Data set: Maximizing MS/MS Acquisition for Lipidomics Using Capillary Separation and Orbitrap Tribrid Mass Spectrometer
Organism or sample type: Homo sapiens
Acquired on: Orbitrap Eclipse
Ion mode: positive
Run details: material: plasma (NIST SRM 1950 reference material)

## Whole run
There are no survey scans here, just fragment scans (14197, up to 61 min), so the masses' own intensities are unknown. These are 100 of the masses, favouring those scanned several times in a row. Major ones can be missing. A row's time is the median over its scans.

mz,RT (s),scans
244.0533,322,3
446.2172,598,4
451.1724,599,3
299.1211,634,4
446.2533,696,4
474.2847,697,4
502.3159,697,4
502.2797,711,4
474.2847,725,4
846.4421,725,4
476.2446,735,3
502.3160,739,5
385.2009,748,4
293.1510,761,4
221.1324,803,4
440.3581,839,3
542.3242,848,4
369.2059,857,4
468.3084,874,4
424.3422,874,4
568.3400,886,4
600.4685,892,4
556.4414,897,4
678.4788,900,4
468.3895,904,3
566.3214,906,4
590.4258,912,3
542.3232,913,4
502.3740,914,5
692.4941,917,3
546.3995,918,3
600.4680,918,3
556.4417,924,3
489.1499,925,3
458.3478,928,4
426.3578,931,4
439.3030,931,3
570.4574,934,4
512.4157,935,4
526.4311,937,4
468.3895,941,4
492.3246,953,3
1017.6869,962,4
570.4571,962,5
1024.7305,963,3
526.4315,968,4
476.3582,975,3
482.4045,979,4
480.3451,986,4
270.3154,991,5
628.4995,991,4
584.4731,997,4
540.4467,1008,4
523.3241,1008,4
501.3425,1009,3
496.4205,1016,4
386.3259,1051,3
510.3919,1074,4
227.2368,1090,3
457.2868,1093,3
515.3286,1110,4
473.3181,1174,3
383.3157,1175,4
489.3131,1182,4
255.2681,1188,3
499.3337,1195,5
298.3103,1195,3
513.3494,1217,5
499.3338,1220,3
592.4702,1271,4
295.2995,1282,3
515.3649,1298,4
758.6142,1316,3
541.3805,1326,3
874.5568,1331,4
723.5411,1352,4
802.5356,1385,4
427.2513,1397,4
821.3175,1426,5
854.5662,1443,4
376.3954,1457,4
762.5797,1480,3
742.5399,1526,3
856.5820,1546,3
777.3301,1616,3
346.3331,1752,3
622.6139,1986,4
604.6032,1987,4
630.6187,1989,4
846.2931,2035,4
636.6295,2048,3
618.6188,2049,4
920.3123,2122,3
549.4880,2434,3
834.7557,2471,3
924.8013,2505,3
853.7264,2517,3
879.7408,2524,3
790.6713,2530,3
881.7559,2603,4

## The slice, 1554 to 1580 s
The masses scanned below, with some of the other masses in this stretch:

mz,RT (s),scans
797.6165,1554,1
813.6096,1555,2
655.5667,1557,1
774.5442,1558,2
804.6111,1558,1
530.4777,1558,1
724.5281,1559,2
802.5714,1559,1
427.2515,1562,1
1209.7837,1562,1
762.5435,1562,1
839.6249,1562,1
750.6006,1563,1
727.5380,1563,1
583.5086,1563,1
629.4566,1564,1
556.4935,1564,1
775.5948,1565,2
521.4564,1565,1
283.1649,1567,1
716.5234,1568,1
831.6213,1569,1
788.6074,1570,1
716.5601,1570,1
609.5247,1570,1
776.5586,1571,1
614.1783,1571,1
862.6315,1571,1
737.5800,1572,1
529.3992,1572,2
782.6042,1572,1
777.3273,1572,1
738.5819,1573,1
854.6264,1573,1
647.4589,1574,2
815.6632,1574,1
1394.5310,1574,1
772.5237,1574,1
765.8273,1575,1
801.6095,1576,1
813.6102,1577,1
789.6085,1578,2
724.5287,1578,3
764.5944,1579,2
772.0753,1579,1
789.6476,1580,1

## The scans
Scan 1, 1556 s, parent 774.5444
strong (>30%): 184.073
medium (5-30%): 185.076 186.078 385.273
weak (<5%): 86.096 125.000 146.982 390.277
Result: Composition C45H77NO7P+; not identified further. Likely class: Glycerophospholipids.
Peaks:
- 86.096 C5H12N+
- 184.073 C5H15NO4P+
- 385.273 C25H37O3+

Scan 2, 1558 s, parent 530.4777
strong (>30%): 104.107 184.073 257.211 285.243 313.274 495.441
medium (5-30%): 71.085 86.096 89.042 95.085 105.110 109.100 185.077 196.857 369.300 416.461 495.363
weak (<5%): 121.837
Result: The ion is best explained as C31H64NO5+.
Peaks:
- 71.085 C5H11+
- 95.085 C7H11+
- 109.100 C8H13+
- 257.211 C15H29O3+
- 285.243 C17H33O3+
- 495.441 C31H59O4+ (loss of H2O + NH3)

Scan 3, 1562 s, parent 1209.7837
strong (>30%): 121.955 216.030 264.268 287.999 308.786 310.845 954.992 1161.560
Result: Ion formula probably C61H113N2O21+. Some main peaks are unassigned, so the spectrum may be mixed.

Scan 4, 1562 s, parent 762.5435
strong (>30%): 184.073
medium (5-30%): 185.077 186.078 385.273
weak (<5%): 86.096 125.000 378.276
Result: Lipid: PC O-36:7 (C44H76NO7P, [M+H]+).
Peaks:
- 86.096 C5H12N+
- 184.073 C5H15NO4P+
- 378.276 C19H41NO4P+
- 385.273 C25H37O3+

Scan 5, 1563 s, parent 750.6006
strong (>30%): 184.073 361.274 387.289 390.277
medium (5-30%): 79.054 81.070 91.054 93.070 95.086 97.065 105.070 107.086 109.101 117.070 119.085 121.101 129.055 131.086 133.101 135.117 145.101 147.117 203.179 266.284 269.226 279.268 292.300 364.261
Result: Candidate ion formulas, none certain: C41H85NO8P+ 0.74; C48H80NO5+ 0.15. If right, neutral C41H84NO8P, [M+H]+. Assuming C41H85NO8P+: assigned ions: 387.289 C25H39O3+, 364.261 C18H39NO4P+, 361.274 C23H37O3+, 292.300 C20H38N+, 279.268 C19H35O+, 269.226 C20H29+, 266.284 C18H36N+, 203.179 C15H23+, 184.073 C5H15NO4P+, 147.117 C11H15+, 145.101 C11H13+, 135.117 C10H15+, 133.101 C10H13+, 131.086 C10H11+, 129.055 C6H9O3+, 121.101 C9H13+, 119.085 C9H11+, 117.070 C9H9+, 109.101 C8H13+, 107.086 C8H11+, 105.070 C8H9+, 97.065 C6H9O+, 95.086 C7H11+, 93.070 C7H9+, 91.054 C7H7+, 81.070 C6H9+, 79.054 C6H7+.

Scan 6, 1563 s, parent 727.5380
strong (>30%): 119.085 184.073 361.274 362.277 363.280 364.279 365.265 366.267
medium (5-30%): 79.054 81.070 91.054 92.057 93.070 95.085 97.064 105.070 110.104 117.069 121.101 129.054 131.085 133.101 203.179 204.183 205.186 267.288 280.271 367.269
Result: Low-mass fragments fit 133.101 C10H13+, 131.085 C10H11+, 129.054 C6H9O3+, 121.101 C9H13+, 119.085 C9H11+, 117.069 C9H9+, 105.070 C8H9+, 97.064 C6H9O+, 95.085 C7H11+, 93.070 C7H9+, 91.054 C7H7+, 81.070 C6H9+, 79.054 C6H7+.

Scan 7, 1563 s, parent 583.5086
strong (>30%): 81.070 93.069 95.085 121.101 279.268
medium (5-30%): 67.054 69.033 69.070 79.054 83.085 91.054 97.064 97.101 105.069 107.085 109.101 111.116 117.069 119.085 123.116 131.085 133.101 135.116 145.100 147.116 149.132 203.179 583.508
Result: Ion formula probably C39H67O3+.
Peaks:
- 67.054 C5H7+
- 69.033 C4H5O+
- 69.070 C5H9+
- 79.054 C6H7+
- 81.070 C6H9+
- 83.085 C6H11+
- 91.054 C7H7+
- 93.069 C7H9+
- 95.085 C7H11+
- 97.064 C6H9O+
- 97.101 C7H13+
- 105.069 C8H9+
- 107.085 C8H11+
- 109.101 C8H13+
- 111.116 C8H15+
- 117.069 C9H9+
- 119.085 C9H11+
- 121.101 C9H13+
- 123.116 C9H15+
- 131.085 C10H11+
- 133.101 C10H13+
- 135.116 C10H15+
- 145.100 C11H13+
- 147.116 C11H15+
- 149.132 C11H17+
- 203.179 C15H23+
- 279.268 C19H35O+
- 583.508 precursor

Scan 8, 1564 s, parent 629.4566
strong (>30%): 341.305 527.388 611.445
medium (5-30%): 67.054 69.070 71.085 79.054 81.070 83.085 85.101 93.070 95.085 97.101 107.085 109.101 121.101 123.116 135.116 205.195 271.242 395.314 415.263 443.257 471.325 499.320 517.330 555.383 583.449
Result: Ion formula probably C42H61O4+.
Peaks:
- 67.054 C5H7+
- 69.070 C5H9+
- 71.085 C5H11+
- 79.054 C6H7+
- 81.070 C6H9+
- 83.085 C6H11+
- 85.101 C6H13+
- 93.070 C7H9+
- 95.085 C7H11+
- 97.101 C7H13+
- 107.085 C8H11+
- 109.101 C8H13+
- 121.101 C9H13+
- 123.116 C9H15+
- 135.116 C10H15+
- 205.195 C15H25+
- 271.242 C20H31+
- 341.305 C21H41O3+
- 395.314 C24H43O4+
- 415.263 C29H35O2+
- 443.257 C30H35O3+
- 471.325 C33H43O2+
- 499.320 C34H43O3+
- 517.330 C34H45O4+
- 527.388 C37H51O2+
- 555.383 C38H51O3+ (loss of C4H10O)
- 583.449 C41H59O2+ (loss of CH2O2)
- 611.445 C42H59O3+ (loss of H2O)

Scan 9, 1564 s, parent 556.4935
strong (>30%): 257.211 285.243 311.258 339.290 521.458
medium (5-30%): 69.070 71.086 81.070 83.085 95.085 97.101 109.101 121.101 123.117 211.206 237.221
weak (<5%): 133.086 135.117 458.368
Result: Lipid: DG 30:1 (C33H62O5, [M+NH4]+).
Peaks:
- 69.070 C5H9+
- 71.086 C5H11+
- 81.070 C6H9+
- 83.085 C6H11+
- 95.085 C7H11+
- 97.101 C7H13+
- 109.101 C8H13+
- 121.101 C9H13+
- 123.117 C9H15+
- 211.206 C14H27O+
- 237.221 C16H29O+
- 257.211 C15H29O3+
- 285.243 C17H33O3+
- 311.258 C19H35O3+

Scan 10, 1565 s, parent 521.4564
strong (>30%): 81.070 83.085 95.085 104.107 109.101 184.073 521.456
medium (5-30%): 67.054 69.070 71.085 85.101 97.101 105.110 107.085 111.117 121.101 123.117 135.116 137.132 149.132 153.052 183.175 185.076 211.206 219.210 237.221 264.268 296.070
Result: Elutes with scan 9, and the two masses fit one molecule, C33H62O5, as [M+NH4]+ there and [M+H-H2O]+ here. Going by this scan only: Low-mass fragments fit 149.132 C11H17+, 137.132 C10H17+, 135.116 C10H15+, 123.117 C9H15+, 121.101 C9H13+, 111.117 C8H15+, 109.101 C8H13+, 107.085 C8H11+, 104.107 C5H14NO+, 97.101 C7H13+, 95.085 C7H11+, 85.101 C6H13+, 83.085 C6H11+, 81.070 C6H9+, 71.085 C5H11+, 69.070 C5H9+, 67.054 C5H7+.

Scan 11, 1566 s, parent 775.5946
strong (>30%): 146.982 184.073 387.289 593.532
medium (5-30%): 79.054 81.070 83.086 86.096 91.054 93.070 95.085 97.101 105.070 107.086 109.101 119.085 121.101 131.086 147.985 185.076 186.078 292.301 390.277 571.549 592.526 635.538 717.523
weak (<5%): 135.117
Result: Ion formula probably C42H84N2O8P+. This scan alone may not settle the call.
Peaks:
- 79.054 C6H7+
- 81.070 C6H9+
- 83.086 C6H11+
- 86.096 C5H12N+
- 91.054 C7H7+
- 93.070 C7H9+
- 95.085 C7H11+
- 97.101 C7H13+
- 105.070 C8H9+
- 107.086 C8H11+
- 109.101 C8H13+
- 119.085 C9H11+
- 121.101 C9H13+
- 131.086 C10H11+
- 135.117 C10H15+
- 184.073 C5H15NO4P+
- 387.289 C25H39O3+
- 635.538 C39H74NO3P+•

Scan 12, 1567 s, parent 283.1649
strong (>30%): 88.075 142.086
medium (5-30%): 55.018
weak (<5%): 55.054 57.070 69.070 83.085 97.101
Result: Ion formula probably C14H23N2O4+.
Peaks:
- 55.018 C3H3O+
- 57.070 C4H9+
- 88.075 C4H10NO+
- 142.086 C7H12NO2+

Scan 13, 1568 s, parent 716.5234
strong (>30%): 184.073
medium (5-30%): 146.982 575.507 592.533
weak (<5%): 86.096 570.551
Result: Composition C39H75NO8P+; not identified further. Likely class: Glycerophospholipids.
Peaks:
- 184.073 C5H15NO4P+

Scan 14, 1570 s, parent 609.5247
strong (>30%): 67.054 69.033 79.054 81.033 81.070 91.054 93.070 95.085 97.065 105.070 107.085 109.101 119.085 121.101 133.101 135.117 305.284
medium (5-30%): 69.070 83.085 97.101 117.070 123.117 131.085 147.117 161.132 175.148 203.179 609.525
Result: Candidate ion formulas, none certain: C41H69O3+ 0.89. If right, neutral C41H68O3, [M+H]+. Assuming C41H69O3+: fragment formulas: 305.284 C21H37O+, 203.179 C15H23+, 175.148 C13H19+, 161.132 C12H17+, 147.117 C11H15+, 135.117 C10H15+, 133.101 C10H13+, 131.085 C10H11+, 123.117 C9H15+, 121.101 C9H13+, 119.085 C9H11+, 117.070 C9H9+, 109.101 C8H13+, 107.085 C8H11+, 105.070 C8H9+, 97.101 C7H13+, 97.065 C6H9O+, 95.085 C7H11+, 93.070 C7H9+, 91.054 C7H7+, 83.085 C6H11+, 81.070 C6H9+, 81.033 C5H5O+, 79.054 C6H7+, 69.070 C5H9+, 69.033 C4H5O+, 67.054 C5H7+.

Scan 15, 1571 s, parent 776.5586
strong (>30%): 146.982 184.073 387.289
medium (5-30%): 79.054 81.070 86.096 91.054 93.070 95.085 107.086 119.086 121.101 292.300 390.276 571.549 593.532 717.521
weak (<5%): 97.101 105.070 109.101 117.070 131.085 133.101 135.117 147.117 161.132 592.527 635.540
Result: Ion C45H79NO7P+, likely [M+H]+ of C45H78NO7P; structure open. Likely class: Glycerophospholipids.
Peaks:
- 79.054 C6H7+
- 81.070 C6H9+
- 86.096 C5H12N+
- 91.054 C7H7+
- 93.070 C7H9+
- 95.085 C7H11+
- 105.070 C8H9+
- 107.086 C8H11+
- 109.101 C8H13+
- 119.086 C9H11+
- 121.101 C9H13+
- 131.085 C10H11+
- 133.101 C10H13+
- 184.073 C5H15NO4P+
- 292.300 C20H38N+
- 387.289 C25H39O3+
- 390.276 C20H41NO4P+
- 592.527 C37H70NO4+
- 635.540 C43H71O3+
- 717.521 C43H74O6P+ (loss of C2H5NO)

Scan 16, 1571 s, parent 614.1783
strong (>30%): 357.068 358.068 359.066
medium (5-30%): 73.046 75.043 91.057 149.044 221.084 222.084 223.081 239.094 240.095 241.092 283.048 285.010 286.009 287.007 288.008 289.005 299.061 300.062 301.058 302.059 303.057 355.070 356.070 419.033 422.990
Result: Low-mass fragments fit 149.044 C5H9O5+, 75.043 C3H7O2+.

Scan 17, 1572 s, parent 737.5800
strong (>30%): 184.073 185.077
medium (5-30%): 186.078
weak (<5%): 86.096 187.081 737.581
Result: Candidate ion formulas, none certain: C39H82N2O8P+ 0.69. If right, neutral C39H81N2O8P, [M+H]+.

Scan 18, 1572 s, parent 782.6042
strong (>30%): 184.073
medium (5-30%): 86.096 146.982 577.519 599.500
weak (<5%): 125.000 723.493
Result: Ion formula probably C45H85NO7P+. This scan alone may not settle the call.
Peaks:
- 86.096 C5H12N+
- 184.073 C5H15NO4P+
- 577.519 C37H69O4+
- 599.500 C39H67O4+

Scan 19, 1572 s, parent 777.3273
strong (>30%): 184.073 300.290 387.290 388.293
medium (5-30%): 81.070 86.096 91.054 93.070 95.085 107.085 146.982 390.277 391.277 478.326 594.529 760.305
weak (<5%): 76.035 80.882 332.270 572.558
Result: Low-mass fragments fit 107.085 C8H11+, 95.085 C7H11+, 93.070 C7H9+, 91.054 C7H7+, 86.096 C5H12N+, 81.070 C6H9+.

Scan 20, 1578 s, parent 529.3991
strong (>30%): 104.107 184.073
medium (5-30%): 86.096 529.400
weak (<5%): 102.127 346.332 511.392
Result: Candidate ion formulas, none certain: C32H53N2O4+ 0.74; C25H58N2O7P+ 0.23. Assuming C32H53N2O4+: fragment formulas: 104.107 C5H14NO+, 102.127 C6H16N+, 86.096 C5H12N+.

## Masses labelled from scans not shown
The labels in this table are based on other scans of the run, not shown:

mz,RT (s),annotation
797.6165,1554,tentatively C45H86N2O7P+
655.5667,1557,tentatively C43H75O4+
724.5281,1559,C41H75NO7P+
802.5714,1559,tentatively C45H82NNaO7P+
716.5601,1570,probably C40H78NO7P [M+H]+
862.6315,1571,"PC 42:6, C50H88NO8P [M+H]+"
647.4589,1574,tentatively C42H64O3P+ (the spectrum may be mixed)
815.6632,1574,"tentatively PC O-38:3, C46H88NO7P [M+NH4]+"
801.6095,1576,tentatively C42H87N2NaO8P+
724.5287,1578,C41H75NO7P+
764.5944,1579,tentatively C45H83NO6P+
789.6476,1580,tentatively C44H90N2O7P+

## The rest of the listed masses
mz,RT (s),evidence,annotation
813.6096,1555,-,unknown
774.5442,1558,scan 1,C45H77NO7P+
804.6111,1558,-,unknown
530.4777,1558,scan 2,C31H64NO5+
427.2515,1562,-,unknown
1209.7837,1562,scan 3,tentatively C61H113N2O21+ (the spectrum may be mixed)
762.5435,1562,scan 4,"PC O-36:7, C44H76NO7P [M+H]+"
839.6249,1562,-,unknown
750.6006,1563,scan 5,unknown
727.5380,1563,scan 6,unknown
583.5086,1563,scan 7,tentatively C39H67O3+
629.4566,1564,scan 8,tentatively C42H61O4+
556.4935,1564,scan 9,"DG 30:1, C33H62O5 [M+NH4]+"
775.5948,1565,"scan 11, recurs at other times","tentatively C42H84N2O8P+ (perhaps background, or a peak's tail)"
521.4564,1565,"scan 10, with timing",probably [M+H-H2O]+ of the molecule that gives 556.4935 (DG 30:1)
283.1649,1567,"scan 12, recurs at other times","tentatively C14H23N2O4+ (perhaps background, or a peak's tail)"
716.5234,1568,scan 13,C39H75NO8P+
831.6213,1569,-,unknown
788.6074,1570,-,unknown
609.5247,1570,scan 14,unknown
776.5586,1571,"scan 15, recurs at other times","probably C45H78NO7P [M+H]+ (perhaps background, or a peak's tail)"
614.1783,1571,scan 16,unknown
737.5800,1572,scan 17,unknown
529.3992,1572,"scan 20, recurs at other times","unknown (perhaps background, or a peak's tail)"
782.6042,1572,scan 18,tentatively C45H85NO7P+
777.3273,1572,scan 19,unknown
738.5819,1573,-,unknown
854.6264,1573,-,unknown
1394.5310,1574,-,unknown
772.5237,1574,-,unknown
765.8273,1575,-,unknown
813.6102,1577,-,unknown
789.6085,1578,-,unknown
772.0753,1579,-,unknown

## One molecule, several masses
- At 1564 s, 2 masses probably come from one molecule, DG 30:1 (C33H62O5): 556.4935 [M+NH4]+ and 521.4564 [M+H-H2O]+.